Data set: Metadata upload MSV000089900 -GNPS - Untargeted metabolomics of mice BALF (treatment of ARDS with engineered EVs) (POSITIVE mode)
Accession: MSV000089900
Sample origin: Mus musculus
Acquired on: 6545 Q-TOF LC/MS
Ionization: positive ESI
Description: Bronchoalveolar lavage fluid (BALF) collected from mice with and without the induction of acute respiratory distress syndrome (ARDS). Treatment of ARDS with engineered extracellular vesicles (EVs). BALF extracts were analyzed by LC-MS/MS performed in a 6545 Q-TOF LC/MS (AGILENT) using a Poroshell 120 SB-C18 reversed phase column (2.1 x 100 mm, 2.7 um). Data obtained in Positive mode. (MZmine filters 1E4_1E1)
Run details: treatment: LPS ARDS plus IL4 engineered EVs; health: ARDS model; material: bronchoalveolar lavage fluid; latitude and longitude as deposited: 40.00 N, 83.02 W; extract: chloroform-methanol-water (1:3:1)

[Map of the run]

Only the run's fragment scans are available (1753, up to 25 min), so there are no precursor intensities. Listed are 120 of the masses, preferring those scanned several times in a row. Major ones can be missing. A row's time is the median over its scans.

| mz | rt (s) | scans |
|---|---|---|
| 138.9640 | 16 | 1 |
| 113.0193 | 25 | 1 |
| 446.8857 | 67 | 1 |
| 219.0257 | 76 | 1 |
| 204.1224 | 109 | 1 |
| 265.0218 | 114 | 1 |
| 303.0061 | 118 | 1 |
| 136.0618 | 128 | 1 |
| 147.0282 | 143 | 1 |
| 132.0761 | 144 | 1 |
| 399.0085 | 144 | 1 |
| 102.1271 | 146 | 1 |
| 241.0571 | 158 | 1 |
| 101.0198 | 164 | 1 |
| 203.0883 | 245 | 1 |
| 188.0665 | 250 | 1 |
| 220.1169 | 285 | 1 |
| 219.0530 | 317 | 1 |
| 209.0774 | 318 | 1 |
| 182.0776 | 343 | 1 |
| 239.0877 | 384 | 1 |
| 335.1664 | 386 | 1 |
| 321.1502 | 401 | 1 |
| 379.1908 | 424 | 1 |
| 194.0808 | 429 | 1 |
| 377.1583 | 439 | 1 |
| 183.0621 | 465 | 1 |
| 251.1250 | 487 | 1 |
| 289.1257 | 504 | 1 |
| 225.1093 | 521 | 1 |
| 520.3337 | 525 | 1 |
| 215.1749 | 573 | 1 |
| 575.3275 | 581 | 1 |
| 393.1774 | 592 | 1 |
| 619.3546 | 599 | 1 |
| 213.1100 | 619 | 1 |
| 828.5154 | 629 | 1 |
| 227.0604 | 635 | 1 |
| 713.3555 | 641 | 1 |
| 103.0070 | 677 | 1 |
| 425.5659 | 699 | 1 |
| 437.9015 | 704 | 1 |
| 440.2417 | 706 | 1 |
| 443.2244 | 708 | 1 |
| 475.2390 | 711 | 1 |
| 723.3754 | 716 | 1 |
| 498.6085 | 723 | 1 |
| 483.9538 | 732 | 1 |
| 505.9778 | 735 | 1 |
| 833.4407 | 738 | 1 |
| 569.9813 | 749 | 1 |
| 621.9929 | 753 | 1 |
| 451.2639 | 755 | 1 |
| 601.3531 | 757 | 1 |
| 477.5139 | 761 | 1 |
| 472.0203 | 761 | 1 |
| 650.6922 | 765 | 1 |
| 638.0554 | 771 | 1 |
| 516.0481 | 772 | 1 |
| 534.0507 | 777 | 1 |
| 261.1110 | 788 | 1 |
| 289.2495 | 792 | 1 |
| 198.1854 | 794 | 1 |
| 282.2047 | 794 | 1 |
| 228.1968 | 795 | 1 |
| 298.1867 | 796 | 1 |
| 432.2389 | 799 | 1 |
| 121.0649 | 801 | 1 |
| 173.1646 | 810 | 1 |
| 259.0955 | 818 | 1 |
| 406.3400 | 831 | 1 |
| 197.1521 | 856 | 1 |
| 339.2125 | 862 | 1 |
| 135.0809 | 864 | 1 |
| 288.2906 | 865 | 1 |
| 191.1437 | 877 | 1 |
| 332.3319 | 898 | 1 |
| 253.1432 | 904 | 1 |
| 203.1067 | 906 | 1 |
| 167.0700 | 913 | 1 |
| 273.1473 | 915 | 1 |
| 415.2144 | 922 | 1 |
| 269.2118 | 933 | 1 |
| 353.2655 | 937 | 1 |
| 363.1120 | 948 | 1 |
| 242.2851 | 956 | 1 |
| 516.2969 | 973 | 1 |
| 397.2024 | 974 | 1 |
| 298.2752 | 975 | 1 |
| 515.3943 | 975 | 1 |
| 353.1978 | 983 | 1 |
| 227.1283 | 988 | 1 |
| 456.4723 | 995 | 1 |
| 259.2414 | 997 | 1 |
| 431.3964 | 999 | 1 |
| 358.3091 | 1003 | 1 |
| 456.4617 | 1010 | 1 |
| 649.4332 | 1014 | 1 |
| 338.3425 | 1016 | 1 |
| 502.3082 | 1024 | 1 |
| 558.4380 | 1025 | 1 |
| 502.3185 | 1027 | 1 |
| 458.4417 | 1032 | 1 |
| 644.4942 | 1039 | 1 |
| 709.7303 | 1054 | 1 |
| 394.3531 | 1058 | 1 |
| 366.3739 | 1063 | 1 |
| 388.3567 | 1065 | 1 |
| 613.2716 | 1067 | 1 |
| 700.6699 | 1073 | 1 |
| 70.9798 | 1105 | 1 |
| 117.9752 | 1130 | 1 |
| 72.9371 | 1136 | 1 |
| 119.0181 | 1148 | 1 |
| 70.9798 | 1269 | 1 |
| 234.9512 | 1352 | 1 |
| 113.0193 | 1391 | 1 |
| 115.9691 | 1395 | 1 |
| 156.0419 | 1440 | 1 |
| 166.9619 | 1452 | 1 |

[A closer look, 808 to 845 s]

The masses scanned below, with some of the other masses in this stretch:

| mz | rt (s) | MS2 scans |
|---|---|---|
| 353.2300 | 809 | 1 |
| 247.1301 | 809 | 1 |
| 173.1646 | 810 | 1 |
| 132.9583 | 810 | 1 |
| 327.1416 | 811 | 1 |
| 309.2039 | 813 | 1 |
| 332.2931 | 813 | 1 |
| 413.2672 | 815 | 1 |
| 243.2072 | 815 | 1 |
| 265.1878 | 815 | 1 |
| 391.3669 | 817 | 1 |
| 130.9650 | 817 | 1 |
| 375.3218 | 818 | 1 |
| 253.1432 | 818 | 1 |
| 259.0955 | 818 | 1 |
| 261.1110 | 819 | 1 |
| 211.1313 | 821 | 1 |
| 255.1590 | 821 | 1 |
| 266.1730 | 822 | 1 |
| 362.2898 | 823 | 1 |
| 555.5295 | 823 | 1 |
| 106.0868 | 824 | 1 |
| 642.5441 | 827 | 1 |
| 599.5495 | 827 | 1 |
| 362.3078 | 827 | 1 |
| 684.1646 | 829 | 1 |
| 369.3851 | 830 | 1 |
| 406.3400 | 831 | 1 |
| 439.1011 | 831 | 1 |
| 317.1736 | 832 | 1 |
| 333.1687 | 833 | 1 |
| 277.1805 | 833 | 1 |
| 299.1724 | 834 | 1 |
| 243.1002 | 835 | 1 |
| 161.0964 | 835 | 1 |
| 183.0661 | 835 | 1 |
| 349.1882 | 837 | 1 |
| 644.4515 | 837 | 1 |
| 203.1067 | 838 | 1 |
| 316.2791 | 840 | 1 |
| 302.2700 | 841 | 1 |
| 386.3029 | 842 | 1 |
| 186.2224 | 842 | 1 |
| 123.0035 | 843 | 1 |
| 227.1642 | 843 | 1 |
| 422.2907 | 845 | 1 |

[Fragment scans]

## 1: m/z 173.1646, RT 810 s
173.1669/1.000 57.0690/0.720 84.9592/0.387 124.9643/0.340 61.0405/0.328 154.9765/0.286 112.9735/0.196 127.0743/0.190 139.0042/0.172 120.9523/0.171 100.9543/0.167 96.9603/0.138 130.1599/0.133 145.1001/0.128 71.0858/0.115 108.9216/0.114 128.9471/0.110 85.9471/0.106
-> Mass differences fit HNCO to 130.1599. No formula scored well. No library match.

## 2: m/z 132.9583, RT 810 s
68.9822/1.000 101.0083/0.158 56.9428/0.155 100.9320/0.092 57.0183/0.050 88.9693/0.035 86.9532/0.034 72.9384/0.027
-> Likely inorganic or metal-containing ion.

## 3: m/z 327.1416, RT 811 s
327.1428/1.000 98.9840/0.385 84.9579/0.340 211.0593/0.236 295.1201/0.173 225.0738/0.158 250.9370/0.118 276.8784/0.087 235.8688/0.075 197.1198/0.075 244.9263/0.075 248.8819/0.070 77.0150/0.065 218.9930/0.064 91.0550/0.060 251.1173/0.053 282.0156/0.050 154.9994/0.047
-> Ion formula C14H24NaO7+; adduct and structure open. This ion alone may not settle the call.

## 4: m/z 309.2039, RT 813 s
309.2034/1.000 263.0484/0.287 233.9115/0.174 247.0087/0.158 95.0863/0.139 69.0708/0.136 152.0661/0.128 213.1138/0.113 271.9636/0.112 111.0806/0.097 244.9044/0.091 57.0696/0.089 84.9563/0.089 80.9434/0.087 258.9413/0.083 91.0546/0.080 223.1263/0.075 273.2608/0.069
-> No formula scored well. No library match.

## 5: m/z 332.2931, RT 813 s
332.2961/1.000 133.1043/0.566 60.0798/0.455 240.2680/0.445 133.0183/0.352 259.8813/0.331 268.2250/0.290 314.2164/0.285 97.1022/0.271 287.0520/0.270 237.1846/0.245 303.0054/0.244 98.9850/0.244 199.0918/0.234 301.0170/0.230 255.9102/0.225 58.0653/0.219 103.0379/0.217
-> No formula scored well. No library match.

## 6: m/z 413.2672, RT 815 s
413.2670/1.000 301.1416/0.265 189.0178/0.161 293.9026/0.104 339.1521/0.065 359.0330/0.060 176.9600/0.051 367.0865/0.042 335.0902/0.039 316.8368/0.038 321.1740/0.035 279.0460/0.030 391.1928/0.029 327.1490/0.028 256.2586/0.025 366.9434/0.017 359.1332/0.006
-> Tentative composition C24H38NaO4+. This scan alone may not settle the call.

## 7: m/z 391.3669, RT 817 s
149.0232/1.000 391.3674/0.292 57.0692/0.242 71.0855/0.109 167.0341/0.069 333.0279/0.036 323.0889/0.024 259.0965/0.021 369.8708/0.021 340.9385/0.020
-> No formula scored well. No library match.

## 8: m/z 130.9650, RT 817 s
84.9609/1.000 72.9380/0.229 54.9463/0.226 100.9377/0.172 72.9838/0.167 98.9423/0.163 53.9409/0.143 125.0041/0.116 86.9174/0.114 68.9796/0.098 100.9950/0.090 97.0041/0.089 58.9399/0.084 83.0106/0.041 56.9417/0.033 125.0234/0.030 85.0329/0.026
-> Likely inorganic or metal-containing ion. This scan alone may not settle the call.

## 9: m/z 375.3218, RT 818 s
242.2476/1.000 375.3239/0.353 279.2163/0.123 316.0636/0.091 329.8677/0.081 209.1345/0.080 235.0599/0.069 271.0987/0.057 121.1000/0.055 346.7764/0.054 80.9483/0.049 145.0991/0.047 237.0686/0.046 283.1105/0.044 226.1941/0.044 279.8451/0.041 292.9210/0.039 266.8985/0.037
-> Tentative composition C20H43N2O4+. Likely class: Carboxylic acids and derivatives. This scan alone may not settle the call.
Assigned peaks: 121.1000 C9H13+; 145.0991 C11H13+; 242.2476 C15H32NO+; 375.3239 precursor

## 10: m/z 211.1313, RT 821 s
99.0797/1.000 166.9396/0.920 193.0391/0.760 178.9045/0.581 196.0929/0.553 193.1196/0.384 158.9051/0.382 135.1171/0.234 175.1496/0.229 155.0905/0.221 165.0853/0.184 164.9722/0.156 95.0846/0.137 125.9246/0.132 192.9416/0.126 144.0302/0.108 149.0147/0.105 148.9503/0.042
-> Mass differences fit H2O to 193.1196. No formula scored well. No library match.

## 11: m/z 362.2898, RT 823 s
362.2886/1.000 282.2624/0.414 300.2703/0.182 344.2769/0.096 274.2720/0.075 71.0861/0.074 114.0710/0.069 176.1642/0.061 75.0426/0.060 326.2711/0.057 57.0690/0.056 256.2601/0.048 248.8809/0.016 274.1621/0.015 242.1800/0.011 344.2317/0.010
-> Mass differences fit H2O to 344.2769, 2 H2O to 326.2711. No formula scored well. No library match.

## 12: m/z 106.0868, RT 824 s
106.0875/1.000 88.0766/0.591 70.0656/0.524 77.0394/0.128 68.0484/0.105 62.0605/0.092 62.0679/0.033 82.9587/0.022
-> Mass differences fit H2O to 88.0766, 2 H2O to 70.0656. Tentative formulas, best first: C4H12NO2+, score 0.83. The first would be C4H11NO2 as [M+H]+. If C4H12NO2+: fragment formulas: 88.0766 C4H10NO+, 70.0656 C4H8N+, 62.0605 C2H8NO+. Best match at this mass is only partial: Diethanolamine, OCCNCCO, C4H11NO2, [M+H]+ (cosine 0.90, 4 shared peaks).

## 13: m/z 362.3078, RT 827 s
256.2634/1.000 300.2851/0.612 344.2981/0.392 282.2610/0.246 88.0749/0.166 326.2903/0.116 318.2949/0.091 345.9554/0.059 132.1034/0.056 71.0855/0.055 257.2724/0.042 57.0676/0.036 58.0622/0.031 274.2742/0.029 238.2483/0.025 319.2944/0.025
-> Ion formula C23H40NO2+; adduct and structure open. This scan alone may not settle the call.

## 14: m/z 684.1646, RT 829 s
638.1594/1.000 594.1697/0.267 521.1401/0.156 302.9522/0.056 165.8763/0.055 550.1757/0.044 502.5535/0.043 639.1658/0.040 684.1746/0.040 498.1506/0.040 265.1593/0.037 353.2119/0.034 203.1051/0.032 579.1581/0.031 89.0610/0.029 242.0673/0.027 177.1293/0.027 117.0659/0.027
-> Mass differences fit CH2O2 to 638.1594. Tentative formulas, best first: C22H38NO21S+, score 0.44. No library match.

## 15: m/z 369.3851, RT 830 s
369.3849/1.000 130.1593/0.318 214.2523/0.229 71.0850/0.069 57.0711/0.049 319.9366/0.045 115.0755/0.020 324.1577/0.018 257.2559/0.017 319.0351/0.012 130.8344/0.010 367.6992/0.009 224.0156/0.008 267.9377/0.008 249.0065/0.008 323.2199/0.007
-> [M+H]+ of C23H48N2O; a weak lead is 1-octyl-3-tetradecylurea, CCCCCCCCCCCCCCNC(=O)NCCCCCCCC or something close to it. Likely class: Organic carbonic acids and derivatives.
Assigned peaks: 57.0711 C4H9+; 71.0850 C5H11+; 130.1593 C8H20N+; 214.2523 C14H32N+; 257.2559 C15H33N2O+; 369.3849 precursor
Ranked candidates for C23H48N2O [M+H]+: 49% 1-octyl-3-tetradecylurea, CCCCCCCCCCCCCCNC(=O)NCCCCCCCC; 51% not listed

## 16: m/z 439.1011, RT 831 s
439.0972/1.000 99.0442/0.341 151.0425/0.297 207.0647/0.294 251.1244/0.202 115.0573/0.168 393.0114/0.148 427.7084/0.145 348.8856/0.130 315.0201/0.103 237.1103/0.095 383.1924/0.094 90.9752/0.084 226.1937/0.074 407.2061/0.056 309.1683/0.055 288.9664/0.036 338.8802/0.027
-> Tentative composition C21H20NaO9+. This scan alone may not settle the call.

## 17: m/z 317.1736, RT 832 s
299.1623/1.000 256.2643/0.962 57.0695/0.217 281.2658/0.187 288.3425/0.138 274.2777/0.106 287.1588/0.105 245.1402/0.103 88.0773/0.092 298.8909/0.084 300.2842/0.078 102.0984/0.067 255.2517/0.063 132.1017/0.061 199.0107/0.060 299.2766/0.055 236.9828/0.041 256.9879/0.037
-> Tentative composition C17H26NaO4+. This ion alone may not settle the call.

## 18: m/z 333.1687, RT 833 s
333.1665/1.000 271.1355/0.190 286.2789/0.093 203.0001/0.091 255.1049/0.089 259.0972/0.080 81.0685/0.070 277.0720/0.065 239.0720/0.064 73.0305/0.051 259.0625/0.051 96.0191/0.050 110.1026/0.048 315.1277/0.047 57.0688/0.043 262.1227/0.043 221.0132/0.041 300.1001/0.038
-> No formula scored well. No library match.

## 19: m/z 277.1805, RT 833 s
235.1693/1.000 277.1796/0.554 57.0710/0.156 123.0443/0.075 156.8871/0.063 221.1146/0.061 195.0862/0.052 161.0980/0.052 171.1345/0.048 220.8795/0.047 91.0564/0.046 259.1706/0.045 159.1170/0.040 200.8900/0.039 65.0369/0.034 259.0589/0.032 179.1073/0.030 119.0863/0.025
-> Tentative composition C17H25O3+.
Assigned peaks: 57.0710 C4H9+; 123.0443 C7H7O2+; 159.1170 C12H15+; 221.1146 C13H17O3+ (C4H8 lost); 235.1693 C15H23O2+ (C2H2O lost); 259.1706 C17H23O2+ (H2O lost); 277.1796 precursor

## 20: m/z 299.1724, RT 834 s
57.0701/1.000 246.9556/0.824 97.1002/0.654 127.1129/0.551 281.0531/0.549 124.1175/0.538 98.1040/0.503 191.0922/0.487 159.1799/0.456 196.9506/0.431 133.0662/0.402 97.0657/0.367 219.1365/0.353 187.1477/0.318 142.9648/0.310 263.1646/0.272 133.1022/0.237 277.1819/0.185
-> No formula scored well. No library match.

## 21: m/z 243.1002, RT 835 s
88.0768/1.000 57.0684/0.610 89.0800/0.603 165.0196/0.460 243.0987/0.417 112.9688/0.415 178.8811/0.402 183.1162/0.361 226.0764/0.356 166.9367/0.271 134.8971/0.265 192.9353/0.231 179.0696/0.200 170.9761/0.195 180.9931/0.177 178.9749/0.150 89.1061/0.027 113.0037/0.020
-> Tentative composition C13H16NaO3+. This ion alone may not settle the call. Some main peaks are unassigned, so the spectrum may be mixed.

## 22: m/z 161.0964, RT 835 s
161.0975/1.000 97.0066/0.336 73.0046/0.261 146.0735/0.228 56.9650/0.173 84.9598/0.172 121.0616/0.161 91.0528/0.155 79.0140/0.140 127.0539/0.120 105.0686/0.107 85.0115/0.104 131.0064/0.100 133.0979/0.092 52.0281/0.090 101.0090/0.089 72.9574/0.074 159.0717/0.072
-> Tentative composition C11H13O+. This scan alone may not settle the call.

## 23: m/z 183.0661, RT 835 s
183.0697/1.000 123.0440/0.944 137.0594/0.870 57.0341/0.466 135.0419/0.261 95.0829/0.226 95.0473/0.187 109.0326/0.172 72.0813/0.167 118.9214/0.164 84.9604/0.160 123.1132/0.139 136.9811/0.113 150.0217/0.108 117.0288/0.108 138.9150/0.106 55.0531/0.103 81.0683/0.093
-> Mass differences fit CH2O2 to 137.0594, C2H4O2 to 123.0440. No formula scored well. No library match.

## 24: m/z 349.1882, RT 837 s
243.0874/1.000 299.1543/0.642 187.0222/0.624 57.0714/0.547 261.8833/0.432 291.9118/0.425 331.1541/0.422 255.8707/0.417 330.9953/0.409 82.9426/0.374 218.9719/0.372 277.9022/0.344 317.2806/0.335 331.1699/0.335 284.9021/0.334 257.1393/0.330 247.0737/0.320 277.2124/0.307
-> No formula scored well. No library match.

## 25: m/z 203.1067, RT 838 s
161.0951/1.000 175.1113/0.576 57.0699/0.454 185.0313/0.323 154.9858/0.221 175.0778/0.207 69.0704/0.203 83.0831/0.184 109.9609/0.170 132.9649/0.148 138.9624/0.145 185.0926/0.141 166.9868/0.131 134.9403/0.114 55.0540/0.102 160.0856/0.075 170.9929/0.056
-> Tentative composition C13H15O2+.
Assigned peaks: 55.0540 C4H7+; 57.0699 C4H9+; 69.0704 C5H9+; 161.0951 C11H13O+ (C2H2O lost); 175.1113 C12H15O+ (CO lost)

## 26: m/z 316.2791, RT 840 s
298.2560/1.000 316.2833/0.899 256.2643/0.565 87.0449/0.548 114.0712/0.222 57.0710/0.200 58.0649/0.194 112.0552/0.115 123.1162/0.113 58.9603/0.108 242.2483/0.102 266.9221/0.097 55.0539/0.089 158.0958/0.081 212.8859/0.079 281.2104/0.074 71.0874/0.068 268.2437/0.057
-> No formula scored well. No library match.

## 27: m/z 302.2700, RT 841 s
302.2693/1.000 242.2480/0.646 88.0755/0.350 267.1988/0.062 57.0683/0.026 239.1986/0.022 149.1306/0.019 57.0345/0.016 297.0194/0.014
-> [M+H]+ of C17H35NO3; a weak lead is 3-[dodecyl(2-hydroxyethyl)amino]propanoic acid, CCCCCCCCCCCCN(CCO)CCC(=O)O or something close to it.
Assigned peaks: 88.0755 C4H10NO+; 242.2480 C15H32NO+ (C2H4O2 lost); 302.2693 precursor

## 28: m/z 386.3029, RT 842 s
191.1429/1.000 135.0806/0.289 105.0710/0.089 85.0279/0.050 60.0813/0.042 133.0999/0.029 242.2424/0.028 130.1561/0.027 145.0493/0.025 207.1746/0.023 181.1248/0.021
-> Tentatively 2,2'-Methylenebis(6-tert-butyl-4-ethylphenol), CCc1cc(Cc2cc(CC)cc(C(C)(C)C)c2O)c(O)c(C(C)(C)C)c1 (C25H36O2, [M+NH4]+). Likely class: Benzene and substituted derivatives.
Assigned peaks: 85.0279 C4H5O2+; 105.0710 C8H9+; 135.0806 C9H11O+; 191.1429 C13H19O+
Ranked candidates for C25H36O2 [M+NH4]+: 55% 2,2'-Methylenebis(6-tert-butyl-4-ethylphenol), CCc1cc(Cc2cc(CC)cc(C(C)(C)C)c2O)c(O)c(C(C)(C)C)c1; 16% COc1c(Cc2cc(C)cc(C(C)(C)C)c2OC)cc(C)cc1C(C)(C)C; 29% not listed

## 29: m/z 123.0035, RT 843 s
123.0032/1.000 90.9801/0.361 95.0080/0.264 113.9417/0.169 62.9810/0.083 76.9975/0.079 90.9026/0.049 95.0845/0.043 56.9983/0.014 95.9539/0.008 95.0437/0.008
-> Likely inorganic or metal-containing ion.

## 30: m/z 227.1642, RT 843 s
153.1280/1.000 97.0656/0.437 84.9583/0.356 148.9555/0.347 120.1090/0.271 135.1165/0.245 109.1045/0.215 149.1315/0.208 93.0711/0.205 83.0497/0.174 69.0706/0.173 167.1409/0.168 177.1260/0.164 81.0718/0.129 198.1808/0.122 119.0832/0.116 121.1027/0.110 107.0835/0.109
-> Tentatively Methyl dihydrojasmonate, CCCCCC1C(=O)CCC1CC(=O)OC (C13H22O3, [M+H]+). Likely class: Fatty Acyls.
Assigned peaks: 69.0706 C5H9+; 83.0497 C5H7O+; 93.0711 C7H9+; 97.0656 C6H9O+; 107.0835 C8H11+; 121.1027 C9H13+; 135.1165 C10H15+ (C3H8O3 lost); 149.1315 C11H17+ (C2H6O3 lost); 153.1280 C10H17O+ (C3H6O2 lost); 167.1409 C11H19O+ (C2H4O2 lost); 177.1260 C12H17O+
Ranked candidates for C13H22O3 [M+H]+: 58% Methyl dihydrojasmonate, CCCCCC1C(=O)CCC1CC(=O)OC; 10% methyl 2-[2-(3-methylbutyl)-3-oxocyclopentyl]acetate, COC(=O)CC1CCC(=O)C1CCC(C)C; 6% methyl 2-(2-butyl-4-methyl-3-oxocyclopentyl)acetate, CCCCC1C(=O)C(C)CC1CC(=O)OC; 26% not listed

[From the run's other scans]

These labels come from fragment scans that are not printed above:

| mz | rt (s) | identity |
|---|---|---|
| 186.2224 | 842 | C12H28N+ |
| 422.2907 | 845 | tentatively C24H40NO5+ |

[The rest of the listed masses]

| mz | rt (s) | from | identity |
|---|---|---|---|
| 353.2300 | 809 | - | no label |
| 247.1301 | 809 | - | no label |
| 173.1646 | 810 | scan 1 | no label |
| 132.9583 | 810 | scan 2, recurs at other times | probably an inorganic or metal-containing ion (perhaps background, or a peak's tail) |
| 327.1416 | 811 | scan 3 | probably C14H24NaO7+ |
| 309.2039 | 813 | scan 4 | no label |
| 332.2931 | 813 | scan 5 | no label |
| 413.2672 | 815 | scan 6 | tentatively C24H38NaO4+ |
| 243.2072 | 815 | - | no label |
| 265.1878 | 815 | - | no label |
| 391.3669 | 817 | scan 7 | no label |
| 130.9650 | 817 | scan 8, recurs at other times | probably an inorganic or metal-containing ion (perhaps background, or a peak's tail) |
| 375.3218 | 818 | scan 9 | tentatively C20H43N2O4+ |
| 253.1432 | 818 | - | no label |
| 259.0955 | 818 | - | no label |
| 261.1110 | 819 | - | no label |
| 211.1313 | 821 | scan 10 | no label |
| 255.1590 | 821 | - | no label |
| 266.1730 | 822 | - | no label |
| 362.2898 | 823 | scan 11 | no label |
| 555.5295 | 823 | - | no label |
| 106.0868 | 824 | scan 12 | no label |
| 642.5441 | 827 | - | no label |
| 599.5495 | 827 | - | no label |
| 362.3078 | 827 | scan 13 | probably C23H40NO2+ |
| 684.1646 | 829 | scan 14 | no label |
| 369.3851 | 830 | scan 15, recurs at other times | tentatively 1-octyl-3-tetradecylurea or an isomer, C23H48N2O [M+H]+, usually a lab contaminant (perhaps background, or a peak's tail) |
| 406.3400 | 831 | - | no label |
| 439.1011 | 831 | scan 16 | tentatively C21H20NaO9+ |
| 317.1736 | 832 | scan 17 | tentatively C17H26NaO4+ |
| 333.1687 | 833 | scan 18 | no label |
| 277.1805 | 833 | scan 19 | tentatively C17H25O3+ |
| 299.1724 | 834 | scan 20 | no label |
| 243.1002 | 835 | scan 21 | tentatively C13H16NaO3+ (the spectrum may be mixed) |
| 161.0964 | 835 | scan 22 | tentatively C11H13O+ |
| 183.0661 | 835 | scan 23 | no label |
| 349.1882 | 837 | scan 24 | no label |
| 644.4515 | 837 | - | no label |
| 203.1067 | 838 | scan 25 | tentatively C13H15O2+ |
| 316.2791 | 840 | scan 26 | no label |
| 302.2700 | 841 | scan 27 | tentatively 3-[dodecyl(2-hydroxyethyl)amino]propanoic acid or an isomer, C17H35NO3 [M+H]+, usually a lab contaminant |
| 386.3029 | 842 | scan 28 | tentatively 2,2'-Methylenebis(6-tert-butyl-4-ethylphenol), C25H36O2 [M+NH4]+, usually a lab contaminant |
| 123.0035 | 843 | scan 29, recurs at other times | probably an inorganic or metal-containing ion (perhaps background, or a peak's tail) |
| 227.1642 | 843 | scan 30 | tentatively Methyl dihydrojasmonate, C13H22O3 [M+H]+ |